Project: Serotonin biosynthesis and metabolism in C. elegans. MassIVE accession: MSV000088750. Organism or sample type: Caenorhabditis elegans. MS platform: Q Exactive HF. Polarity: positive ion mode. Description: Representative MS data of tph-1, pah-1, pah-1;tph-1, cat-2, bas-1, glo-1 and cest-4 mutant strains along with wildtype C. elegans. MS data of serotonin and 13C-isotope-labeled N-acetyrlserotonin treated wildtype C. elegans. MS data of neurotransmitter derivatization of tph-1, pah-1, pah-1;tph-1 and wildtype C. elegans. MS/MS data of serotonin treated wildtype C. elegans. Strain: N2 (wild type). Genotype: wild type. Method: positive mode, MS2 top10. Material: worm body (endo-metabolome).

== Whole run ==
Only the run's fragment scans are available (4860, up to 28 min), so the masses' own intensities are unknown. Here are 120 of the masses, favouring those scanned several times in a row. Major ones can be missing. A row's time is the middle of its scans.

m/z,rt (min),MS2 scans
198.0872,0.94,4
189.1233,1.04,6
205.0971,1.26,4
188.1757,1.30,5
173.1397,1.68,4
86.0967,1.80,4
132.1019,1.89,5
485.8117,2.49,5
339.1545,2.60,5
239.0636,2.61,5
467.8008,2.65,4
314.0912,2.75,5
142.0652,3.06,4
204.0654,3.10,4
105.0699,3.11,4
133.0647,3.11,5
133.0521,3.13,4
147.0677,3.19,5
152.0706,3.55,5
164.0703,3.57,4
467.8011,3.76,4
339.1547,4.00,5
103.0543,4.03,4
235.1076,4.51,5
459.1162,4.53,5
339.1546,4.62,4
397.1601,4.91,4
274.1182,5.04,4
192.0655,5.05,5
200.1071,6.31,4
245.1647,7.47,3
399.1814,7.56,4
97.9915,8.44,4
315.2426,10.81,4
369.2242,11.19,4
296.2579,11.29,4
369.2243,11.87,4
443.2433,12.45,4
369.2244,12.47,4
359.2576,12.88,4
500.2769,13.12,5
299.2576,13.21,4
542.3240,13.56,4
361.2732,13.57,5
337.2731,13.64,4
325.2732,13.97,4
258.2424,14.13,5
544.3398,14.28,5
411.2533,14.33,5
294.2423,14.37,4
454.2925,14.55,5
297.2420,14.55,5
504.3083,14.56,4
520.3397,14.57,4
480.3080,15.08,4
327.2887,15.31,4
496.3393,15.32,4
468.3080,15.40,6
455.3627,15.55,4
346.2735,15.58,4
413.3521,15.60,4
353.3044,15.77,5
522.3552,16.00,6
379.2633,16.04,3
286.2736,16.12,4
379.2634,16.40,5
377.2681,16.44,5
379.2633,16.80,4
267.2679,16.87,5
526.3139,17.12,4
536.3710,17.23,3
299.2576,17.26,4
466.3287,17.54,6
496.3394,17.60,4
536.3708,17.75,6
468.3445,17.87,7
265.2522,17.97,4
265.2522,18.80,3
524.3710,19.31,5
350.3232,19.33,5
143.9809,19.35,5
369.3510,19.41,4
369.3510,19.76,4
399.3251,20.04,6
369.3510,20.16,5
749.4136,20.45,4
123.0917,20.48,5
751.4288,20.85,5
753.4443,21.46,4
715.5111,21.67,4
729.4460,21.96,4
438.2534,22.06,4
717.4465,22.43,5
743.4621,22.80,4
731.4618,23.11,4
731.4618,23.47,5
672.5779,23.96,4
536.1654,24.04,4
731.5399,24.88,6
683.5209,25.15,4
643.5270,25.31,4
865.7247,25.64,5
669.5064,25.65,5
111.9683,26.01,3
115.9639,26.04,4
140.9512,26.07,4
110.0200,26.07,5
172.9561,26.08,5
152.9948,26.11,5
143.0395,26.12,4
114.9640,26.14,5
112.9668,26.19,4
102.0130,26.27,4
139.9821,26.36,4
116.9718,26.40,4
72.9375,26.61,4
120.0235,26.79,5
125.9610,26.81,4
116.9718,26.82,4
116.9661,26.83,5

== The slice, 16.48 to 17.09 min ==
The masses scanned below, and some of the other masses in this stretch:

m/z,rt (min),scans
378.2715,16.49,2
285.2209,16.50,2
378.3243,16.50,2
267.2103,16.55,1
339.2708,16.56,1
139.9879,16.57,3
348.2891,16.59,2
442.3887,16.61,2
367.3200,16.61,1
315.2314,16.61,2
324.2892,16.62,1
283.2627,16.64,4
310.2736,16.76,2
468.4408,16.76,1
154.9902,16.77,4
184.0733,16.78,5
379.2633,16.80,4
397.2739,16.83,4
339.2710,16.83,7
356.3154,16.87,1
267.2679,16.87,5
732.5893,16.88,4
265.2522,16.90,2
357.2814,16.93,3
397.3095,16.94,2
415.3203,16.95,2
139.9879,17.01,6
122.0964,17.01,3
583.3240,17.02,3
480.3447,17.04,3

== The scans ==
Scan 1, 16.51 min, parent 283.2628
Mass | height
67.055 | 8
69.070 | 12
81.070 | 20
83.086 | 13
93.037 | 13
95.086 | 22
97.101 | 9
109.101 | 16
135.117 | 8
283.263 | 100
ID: C18H35O2+; most likely C18H34O2 as [M+H]+. No structure assigned.
Annotated peaks:
- 283.263 C18H35O2+ precursor
- 135.117 C10H15+
- 109.101 C8H13+
- 97.101 C7H13+
- 95.086 C7H11+
- 83.086 C6H11+
- 81.070 C6H9+
- 69.070 C5H9+
- 67.055 C5H7+

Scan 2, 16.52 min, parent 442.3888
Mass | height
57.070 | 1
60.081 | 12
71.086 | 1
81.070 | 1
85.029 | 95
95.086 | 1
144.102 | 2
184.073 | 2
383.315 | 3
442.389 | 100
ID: [M+H]+ of CAR 19:0, C26H51NO4 (rule-based lipid annotation).
Annotated peaks:
- 442.389 C26H52NO4+ precursor
- 85.029 C4H5O2+
- 60.081 C3H10N+

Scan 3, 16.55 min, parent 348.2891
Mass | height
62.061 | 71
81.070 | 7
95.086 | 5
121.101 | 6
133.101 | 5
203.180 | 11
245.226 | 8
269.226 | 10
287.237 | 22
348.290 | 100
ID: Level 3: NAE 20:4 | C22H37NO2 | [M+H]+. Double-bond position and branching are not determined.
Annotated peaks:
- 348.290 C22H38NO2+ precursor
- 287.237 C20H31O+
- 269.226 C20H29+
- 245.226 C18H29+
- 203.180 C15H23+
- 133.101 C10H13+
- 121.101 C9H13+
- 95.086 C7H11+
- 81.070 C6H9+
- 62.061 C2H8NO+

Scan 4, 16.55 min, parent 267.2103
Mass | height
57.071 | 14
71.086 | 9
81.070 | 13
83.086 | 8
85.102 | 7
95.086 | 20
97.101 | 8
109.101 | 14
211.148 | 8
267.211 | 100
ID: Ion formula C20H27+; adduct and structure open.
Annotated peaks:
- 267.211 C20H27+ precursor
- 211.148 C16H19+
- 109.101 C8H13+
- 97.101 C7H13+
- 95.086 C7H11+
- 85.102 C6H13+
- 83.086 C6H11+
- 81.070 C6H9+
- 71.086 C5H11+
- 57.071 C4H9+

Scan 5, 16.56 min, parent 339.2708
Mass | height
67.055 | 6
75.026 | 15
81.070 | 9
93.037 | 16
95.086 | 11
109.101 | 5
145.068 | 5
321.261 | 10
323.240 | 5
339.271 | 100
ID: Precursor ion composition C21H39OS+; no structure assigned.
Annotated peaks:
- 339.271 C21H39OS+ precursor
- 323.240 C20H35OS+
- 321.261 C21H37S+
- 145.068 C7H13OS+
- 109.101 C8H13+
- 95.086 C7H11+
- 93.037 C3H9OS+
- 81.070 C6H9+
- 75.026 C3H7S+
- 67.055 C5H7+

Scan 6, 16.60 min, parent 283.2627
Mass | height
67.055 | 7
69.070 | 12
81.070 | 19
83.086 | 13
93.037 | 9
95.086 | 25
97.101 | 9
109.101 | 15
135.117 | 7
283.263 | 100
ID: C18H35O2+; most likely C18H34O2 as [M+H]+. No structure assigned.
Annotated peaks:
- 283.263 C18H35O2+ precursor
- 135.117 C10H15+
- 109.101 C8H13+
- 97.101 C7H13+
- 95.086 C7H11+
- 83.086 C6H11+
- 81.070 C6H9+
- 69.070 C5H9+
- 67.055 C5H7+

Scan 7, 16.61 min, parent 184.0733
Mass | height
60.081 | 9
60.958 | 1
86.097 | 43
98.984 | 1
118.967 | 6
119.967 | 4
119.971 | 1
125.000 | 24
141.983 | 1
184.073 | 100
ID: Ion formula C5H15NO4P+; adduct and structure open. Likely class: Organonitrogen compounds.
Annotated peaks:
- 184.073 C5H15NO4P+ precursor
- 125.000 C2H6O4P+
- 86.097 C5H12N+
- 60.081 C3H10N+

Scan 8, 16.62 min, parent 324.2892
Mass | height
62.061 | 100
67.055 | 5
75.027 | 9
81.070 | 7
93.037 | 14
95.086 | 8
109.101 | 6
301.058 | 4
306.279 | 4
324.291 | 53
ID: [M+H]+ of NAE 18:2, C20H37NO2.
Annotated peaks:
- 324.291 C20H38NO2+ precursor
- 306.279 C20H36NO+
- 109.101 C8H13+
- 95.086 C7H11+
- 81.070 C6H9+
- 67.055 C5H7+
- 62.061 C2H8NO+

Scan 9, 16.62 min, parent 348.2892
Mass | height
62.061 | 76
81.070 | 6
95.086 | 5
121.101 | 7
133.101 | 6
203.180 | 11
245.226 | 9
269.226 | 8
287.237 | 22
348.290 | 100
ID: [M+H]+ of NAE 20:4, C22H37NO2 (rule-based lipid annotation).
Annotated peaks:
- 348.290 C22H38NO2+ precursor
- 287.237 C20H31O+
- 269.226 C20H29+
- 245.226 C18H29+
- 203.180 C15H23+
- 133.101 C10H13+
- 121.101 C9H13+
- 95.086 C7H11+
- 81.070 C6H9+
- 62.061 C2H8NO+

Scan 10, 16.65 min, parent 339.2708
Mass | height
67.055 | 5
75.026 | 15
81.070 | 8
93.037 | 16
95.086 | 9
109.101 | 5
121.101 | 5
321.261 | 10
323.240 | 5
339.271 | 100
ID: The ion is best explained as C21H39OS+.
Annotated peaks:
- 339.271 C21H39OS+ precursor
- 323.240 C20H35OS+
- 321.261 C21H37S+
- 121.101 C9H13+
- 109.101 C8H13+
- 95.086 C7H11+
- 93.037 C3H9OS+
- 81.070 C6H9+
- 75.026 C3H7S+
- 67.055 C5H7+

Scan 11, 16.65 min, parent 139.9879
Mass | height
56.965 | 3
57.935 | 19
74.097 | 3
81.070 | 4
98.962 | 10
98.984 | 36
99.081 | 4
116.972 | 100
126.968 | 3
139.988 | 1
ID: Likely inorganic or metal-containing ion.

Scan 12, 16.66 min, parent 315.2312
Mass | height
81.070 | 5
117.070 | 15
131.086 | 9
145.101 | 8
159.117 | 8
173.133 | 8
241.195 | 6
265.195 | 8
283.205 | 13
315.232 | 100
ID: Tentatively the lipid FA 20:5;O methyl ester (C21H32O3, [M+H-H2O]+).
Annotated peaks:
- 315.232 C21H31O2+ precursor
- 283.205 C20H27O+
- 265.195 C20H25+
- 241.195 C18H25+
- 173.133 C13H17+
- 159.117 C12H15+
- 145.101 C11H13+
- 131.086 C10H11+
- 117.070 C9H9+
- 81.070 C6H9+

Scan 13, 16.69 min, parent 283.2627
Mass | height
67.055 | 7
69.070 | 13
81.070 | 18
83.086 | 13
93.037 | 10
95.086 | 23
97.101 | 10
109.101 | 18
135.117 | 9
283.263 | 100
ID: C18H35O2+; most likely C18H34O2 as [M+H]+. No structure assigned.
Annotated peaks:
- 283.263 C18H35O2+ precursor
- 135.117 C10H15+
- 109.101 C8H13+
- 97.101 C7H13+
- 95.086 C7H11+
- 83.086 C6H11+
- 81.070 C6H9+
- 69.070 C5H9+
- 67.055 C5H7+

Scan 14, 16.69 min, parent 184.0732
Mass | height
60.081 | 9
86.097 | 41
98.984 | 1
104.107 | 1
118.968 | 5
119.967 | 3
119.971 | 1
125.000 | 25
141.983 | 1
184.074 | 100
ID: Ion formula C5H15NO4P+; adduct and structure open. May be an in-source fragment.
Annotated peaks:
- 184.074 C5H15NO4P+ precursor
- 125.000 C2H6O4P+
- 86.097 C5H12N+
- 60.081 C3H10N+

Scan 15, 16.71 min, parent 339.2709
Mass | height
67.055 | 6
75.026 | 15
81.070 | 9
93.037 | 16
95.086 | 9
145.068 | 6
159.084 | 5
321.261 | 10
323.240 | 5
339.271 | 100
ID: The ion is best explained as C21H39OS+.
Annotated peaks:
- 339.271 C21H39OS+ precursor
- 323.240 C20H35OS+
- 321.261 C21H37S+
- 159.084 C8H15OS+
- 145.068 C7H13OS+
- 95.086 C7H11+
- 93.037 C3H9OS+
- 81.070 C6H9+
- 75.026 C3H7S+
- 67.055 C5H7+

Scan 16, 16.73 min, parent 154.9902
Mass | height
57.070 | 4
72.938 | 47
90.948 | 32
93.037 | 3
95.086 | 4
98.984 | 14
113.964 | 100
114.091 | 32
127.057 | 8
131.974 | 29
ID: Likely inorganic or metal-containing ion.

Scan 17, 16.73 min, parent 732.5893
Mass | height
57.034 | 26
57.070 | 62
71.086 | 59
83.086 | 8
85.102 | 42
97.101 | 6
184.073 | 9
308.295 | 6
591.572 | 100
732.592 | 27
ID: Ion formula C41H83NO7P+; adduct and structure open. Likely class: Glycerophospholipids.
Annotated peaks:
- 732.592 C41H83NO7P+ precursor
- 591.572 C39H75O3+
- 308.295 C20H38NO+
- 184.073 C5H15NO4P+
- 97.101 C7H13+
- 85.102 C6H13+
- 83.086 C6H11+
- 71.086 C5H11+
- 57.070 C4H9+
- 57.034 C3H5O+

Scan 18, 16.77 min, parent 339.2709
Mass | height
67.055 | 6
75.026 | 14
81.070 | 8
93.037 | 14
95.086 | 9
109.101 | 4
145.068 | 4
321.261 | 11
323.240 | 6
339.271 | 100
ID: Precursor ion composition C21H39OS+; no structure assigned.
Annotated peaks:
- 339.271 C21H39OS+ precursor
- 323.240 C20H35OS+
- 321.261 C21H37S+
- 145.068 C7H13OS+
- 109.101 C8H13+
- 95.086 C7H11+
- 93.037 C3H9OS+
- 81.070 C6H9+
- 75.026 C3H7S+
- 67.055 C5H7+

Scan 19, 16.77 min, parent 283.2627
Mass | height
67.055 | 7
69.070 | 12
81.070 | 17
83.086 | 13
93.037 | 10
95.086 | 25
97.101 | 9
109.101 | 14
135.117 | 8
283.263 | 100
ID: Ion formula C18H35O2+; adduct and structure open.
Annotated peaks:
- 283.263 C18H35O2+ precursor
- 135.117 C10H15+
- 109.101 C8H13+
- 97.101 C7H13+
- 95.086 C7H11+
- 83.086 C6H11+
- 81.070 C6H9+
- 69.070 C5H9+
- 67.055 C5H7+

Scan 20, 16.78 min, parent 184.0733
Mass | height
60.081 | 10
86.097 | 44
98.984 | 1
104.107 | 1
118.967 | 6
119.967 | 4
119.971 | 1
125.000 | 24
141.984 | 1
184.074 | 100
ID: Ion formula C5H15NO4P+; adduct and structure open. May be an in-source fragment.
Annotated peaks:
- 184.074 C5H15NO4P+ precursor
- 125.000 C2H6O4P+
- 86.097 C5H12N+
- 60.081 C3H10N+

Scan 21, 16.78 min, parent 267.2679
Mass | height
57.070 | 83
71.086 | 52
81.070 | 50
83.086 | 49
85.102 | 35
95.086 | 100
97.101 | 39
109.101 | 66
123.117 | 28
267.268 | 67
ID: Ion formula C18H35O+; adduct and structure open.
Annotated peaks:
- 267.268 C18H35O+ precursor
- 123.117 C9H15+
- 109.101 C8H13+
- 97.101 C7H13+
- 95.086 C7H11+
- 85.102 C6H13+
- 83.086 C6H11+
- 81.070 C6H9+
- 71.086 C5H11+
- 57.070 C4H9+
Structure candidates for C18H34O [M+H]+, most likely first:
- octadec-1-yn-3-ol, C#CC(O)CCCCCCCCCCCCCCC (0.05)
- octadec-1-en-5-one, C=CCCC(=O)CCCCCCCCCCCCC (0.05)
- octadec-17-en-6-one, C=CCCCCCCCCCCC(=O)CCCCC (0.04)
- something else (0.86)

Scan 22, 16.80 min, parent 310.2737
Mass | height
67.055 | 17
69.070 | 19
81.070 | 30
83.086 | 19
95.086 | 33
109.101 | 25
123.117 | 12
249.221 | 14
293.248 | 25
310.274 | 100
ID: Ion formula C19H36NO2+; adduct and structure open.
Annotated peaks:
- 310.274 C19H36NO2+ precursor
- 293.248 C19H33O2+
- 249.221 C17H29O+
- 123.117 C9H15+
- 109.101 C8H13+
- 95.086 C7H11+
- 83.086 C6H11+
- 81.070 C6H9+
- 69.070 C5H9+
- 67.055 C5H7+

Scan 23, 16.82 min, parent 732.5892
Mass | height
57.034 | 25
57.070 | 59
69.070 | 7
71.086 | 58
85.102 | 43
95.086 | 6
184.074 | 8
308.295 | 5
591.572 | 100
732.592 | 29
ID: Ion formula C41H83NO7P+; adduct and structure open.
Annotated peaks:
- 732.592 C41H83NO7P+ precursor
- 591.572 C39H75O3+
- 308.295 C20H38NO+
- 184.074 C5H15NO4P+
- 95.086 C7H11+
- 85.102 C6H13+
- 71.086 C5H11+
- 69.070 C5H9+
- 57.070 C4H9+
- 57.034 C3H5O+

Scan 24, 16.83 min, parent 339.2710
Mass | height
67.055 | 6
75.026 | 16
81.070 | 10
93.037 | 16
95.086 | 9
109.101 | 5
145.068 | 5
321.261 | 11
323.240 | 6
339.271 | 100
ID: Precursor ion composition C21H39OS+; no structure assigned.
Annotated peaks:
- 339.271 C21H39OS+ precursor
- 323.240 C20H35OS+
- 321.261 C21H37S+
- 145.068 C7H13OS+
- 109.101 C8H13+
- 95.086 C7H11+
- 93.037 C3H9OS+
- 81.070 C6H9+
- 75.026 C3H7S+
- 67.055 C5H7+

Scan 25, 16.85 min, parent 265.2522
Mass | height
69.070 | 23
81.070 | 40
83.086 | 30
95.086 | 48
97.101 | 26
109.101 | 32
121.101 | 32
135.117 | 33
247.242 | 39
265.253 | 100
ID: Ion formula C18H33O+; adduct and structure open.
Annotated peaks:
- 265.253 C18H33O+ precursor
- 247.242 C18H31+
- 135.117 C10H15+
- 121.101 C9H13+
- 109.101 C8H13+
- 97.101 C7H13+
- 95.086 C7H11+
- 83.086 C6H11+
- 81.070 C6H9+
- 69.070 C5H9+

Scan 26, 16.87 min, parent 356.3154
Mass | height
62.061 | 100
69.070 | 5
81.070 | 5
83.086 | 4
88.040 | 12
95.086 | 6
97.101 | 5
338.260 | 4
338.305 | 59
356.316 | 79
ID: Ion formula C21H42NO3+; adduct and structure open.
Annotated peaks:
- 356.316 C21H42NO3+ precursor
- 338.305 C21H40NO2+
- 97.101 C7H13+
- 95.086 C7H11+
- 88.040 C3H6NO2+
- 81.070 C6H9+
- 69.070 C5H9+
- 62.061 C2H8NO+

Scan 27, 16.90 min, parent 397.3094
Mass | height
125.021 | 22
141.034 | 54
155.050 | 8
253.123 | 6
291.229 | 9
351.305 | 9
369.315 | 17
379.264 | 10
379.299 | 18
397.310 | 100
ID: Ion formula C27H41O2+; adduct and structure open.
Annotated peaks:
- 397.310 C27H41O2+ precursor
- 379.299 C27H39O+
- 369.315 C26H41O+
- 351.305 C26H39+
- 155.050 C11H7O+

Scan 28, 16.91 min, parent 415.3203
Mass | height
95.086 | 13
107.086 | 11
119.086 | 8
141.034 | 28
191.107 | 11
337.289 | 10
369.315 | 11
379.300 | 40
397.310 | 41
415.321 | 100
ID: Ion formula C27H43O3+; adduct and structure open.
Annotated peaks:
- 415.321 C27H43O3+ precursor
- 397.310 C27H41O2+
- 379.300 C27H39O+
- 369.315 C26H41O+
- 337.289 C25H37+
- 191.107 C12H15O2+
- 119.086 C9H11+
- 107.086 C8H11+
- 95.086 C7H11+

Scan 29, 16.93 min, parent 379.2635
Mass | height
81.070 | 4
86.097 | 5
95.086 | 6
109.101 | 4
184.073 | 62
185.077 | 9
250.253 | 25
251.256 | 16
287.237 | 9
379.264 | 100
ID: Small ions: 109.101 C8H13+, 95.086 C7H11+, 86.097 C5H12N+, 81.070 C6H9+. Formula: undetermined. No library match.

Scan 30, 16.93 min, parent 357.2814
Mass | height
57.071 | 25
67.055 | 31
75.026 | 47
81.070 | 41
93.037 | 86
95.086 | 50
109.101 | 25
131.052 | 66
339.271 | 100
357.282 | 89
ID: Losses from the precursor: H2O to 339.271. Small ions: 109.101 C8H13+, 95.086 C7H11+, 81.070 C6H9+, 67.055 C5H7+, 57.071 C4H9+. Formula: undetermined. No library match.

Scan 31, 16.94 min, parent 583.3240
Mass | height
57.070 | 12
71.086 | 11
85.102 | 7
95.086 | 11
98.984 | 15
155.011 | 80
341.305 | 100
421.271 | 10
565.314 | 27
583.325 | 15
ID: Probably LPI 18:0, C27H53O12P, as [M+H-H2O]+.
Annotated peaks:
- 583.325 C27H52O11P+ precursor
- 565.314 C27H50O10P+
- 421.271 C21H42O6P+
- 341.305 C21H41O3+
- 155.011 C3H8O5P+
- 98.984 H4O4P+
- 95.086 C7H11+
- 85.102 C6H13+
- 71.086 C5H11+
- 57.070 C4H9+

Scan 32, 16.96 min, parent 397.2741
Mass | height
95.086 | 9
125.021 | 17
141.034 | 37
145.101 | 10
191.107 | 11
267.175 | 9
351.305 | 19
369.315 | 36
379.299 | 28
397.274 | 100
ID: Small ions: 145.101 C11H13+, 95.086 C7H11+. Formula: undetermined. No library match.

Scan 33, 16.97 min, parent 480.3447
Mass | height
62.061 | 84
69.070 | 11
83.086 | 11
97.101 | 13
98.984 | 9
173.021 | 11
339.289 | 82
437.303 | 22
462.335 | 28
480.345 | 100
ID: Tentatively the lipid LPE O-19:1 (C24H50NO6P, [M+H]+).
Annotated peaks:
- 480.345 C24H51NO6P+ precursor
- 462.335 C24H49NO5P+
- 437.303 C22H46O6P+
- 339.289 C21H39O3+
- 173.021 C3H10O6P+
- 98.984 H4O4P+
- 97.101 C7H13+
- 83.086 C6H11+
- 69.070 C5H9+
- 62.061 C2H8NO+

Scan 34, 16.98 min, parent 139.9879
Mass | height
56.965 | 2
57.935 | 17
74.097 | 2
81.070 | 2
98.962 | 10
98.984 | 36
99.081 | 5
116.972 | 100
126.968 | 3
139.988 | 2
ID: Likely inorganic or metal-containing ion.

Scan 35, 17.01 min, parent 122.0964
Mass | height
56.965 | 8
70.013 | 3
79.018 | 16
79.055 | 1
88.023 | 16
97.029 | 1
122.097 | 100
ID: Ion formula probably C8H12N+. The call may need more than this one scan.

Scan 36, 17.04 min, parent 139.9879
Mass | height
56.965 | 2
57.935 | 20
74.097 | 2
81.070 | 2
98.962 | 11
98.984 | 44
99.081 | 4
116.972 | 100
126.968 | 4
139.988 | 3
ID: Likely inorganic or metal-containing ion.

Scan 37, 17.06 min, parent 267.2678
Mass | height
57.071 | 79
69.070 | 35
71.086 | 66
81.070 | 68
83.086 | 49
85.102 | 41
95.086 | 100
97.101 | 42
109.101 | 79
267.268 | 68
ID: Ion formula C18H35O+; adduct and structure open. Likely class: Fatty Acyls.
Annotated peaks:
- 267.268 C18H35O+ precursor
- 109.101 C8H13+
- 97.101 C7H13+
- 95.086 C7H11+
- 85.102 C6H13+
- 83.086 C6H11+
- 81.070 C6H9+
- 71.086 C5H11+
- 69.070 C5H9+
- 57.071 C4H9+

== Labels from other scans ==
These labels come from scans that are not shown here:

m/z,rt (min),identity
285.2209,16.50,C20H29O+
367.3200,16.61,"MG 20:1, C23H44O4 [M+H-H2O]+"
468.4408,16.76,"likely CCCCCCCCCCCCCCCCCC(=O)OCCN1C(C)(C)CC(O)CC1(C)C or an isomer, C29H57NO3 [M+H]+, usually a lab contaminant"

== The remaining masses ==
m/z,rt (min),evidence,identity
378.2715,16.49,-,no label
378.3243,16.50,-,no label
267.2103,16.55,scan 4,C20H27+
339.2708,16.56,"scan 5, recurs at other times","C21H39OS+ (perhaps background, or a peak's tail)"
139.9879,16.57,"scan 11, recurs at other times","probably an inorganic or metal-containing ion (perhaps background, or a peak's tail)"
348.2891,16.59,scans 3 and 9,"NAE 20:4, C22H37NO2 [M+H]+"
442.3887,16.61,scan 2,"CAR 19:0, C26H51NO4 [M+H]+"
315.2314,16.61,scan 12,"tentatively FA 20:5;O methyl ester, C21H32O3 [M+H-H2O]+"
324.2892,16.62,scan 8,"NAE 18:2, C20H37NO2 [M+H]+"
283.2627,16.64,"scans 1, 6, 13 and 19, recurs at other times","probably C18H34O2 [M+H]+ (perhaps background, or a peak's tail)"
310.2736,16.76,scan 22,C19H36NO2+
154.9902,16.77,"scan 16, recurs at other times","probably an inorganic or metal-containing ion (perhaps background, or a peak's tail)"
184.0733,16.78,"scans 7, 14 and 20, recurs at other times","C5H15NO4P+ (perhaps background, or a peak's tail)"
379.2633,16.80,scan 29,no label
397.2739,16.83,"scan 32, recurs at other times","no label (perhaps background, or a peak's tail)"
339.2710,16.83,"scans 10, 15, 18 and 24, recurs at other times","C21H39OS+ (perhaps background, or a peak's tail)"
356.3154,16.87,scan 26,C21H42NO3+
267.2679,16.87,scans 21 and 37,C18H35O+
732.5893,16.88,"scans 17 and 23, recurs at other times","C41H83NO7P+ (perhaps background, or a peak's tail)"
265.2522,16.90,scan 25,C18H33O+
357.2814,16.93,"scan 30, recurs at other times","no label (perhaps background, or a peak's tail)"
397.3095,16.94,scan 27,C27H41O2+
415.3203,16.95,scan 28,C27H43O3+
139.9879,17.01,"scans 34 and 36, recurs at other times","probably an inorganic or metal-containing ion (perhaps background, or a peak's tail)"
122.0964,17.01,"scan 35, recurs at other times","tentatively C8H12N+ (perhaps background, or a peak's tail)"
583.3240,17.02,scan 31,"likely LPI 18:0, C27H53O12P [M+H-H2O]+"
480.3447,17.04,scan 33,"tentatively LPE O-19:1, C24H50NO6P [M+H]+"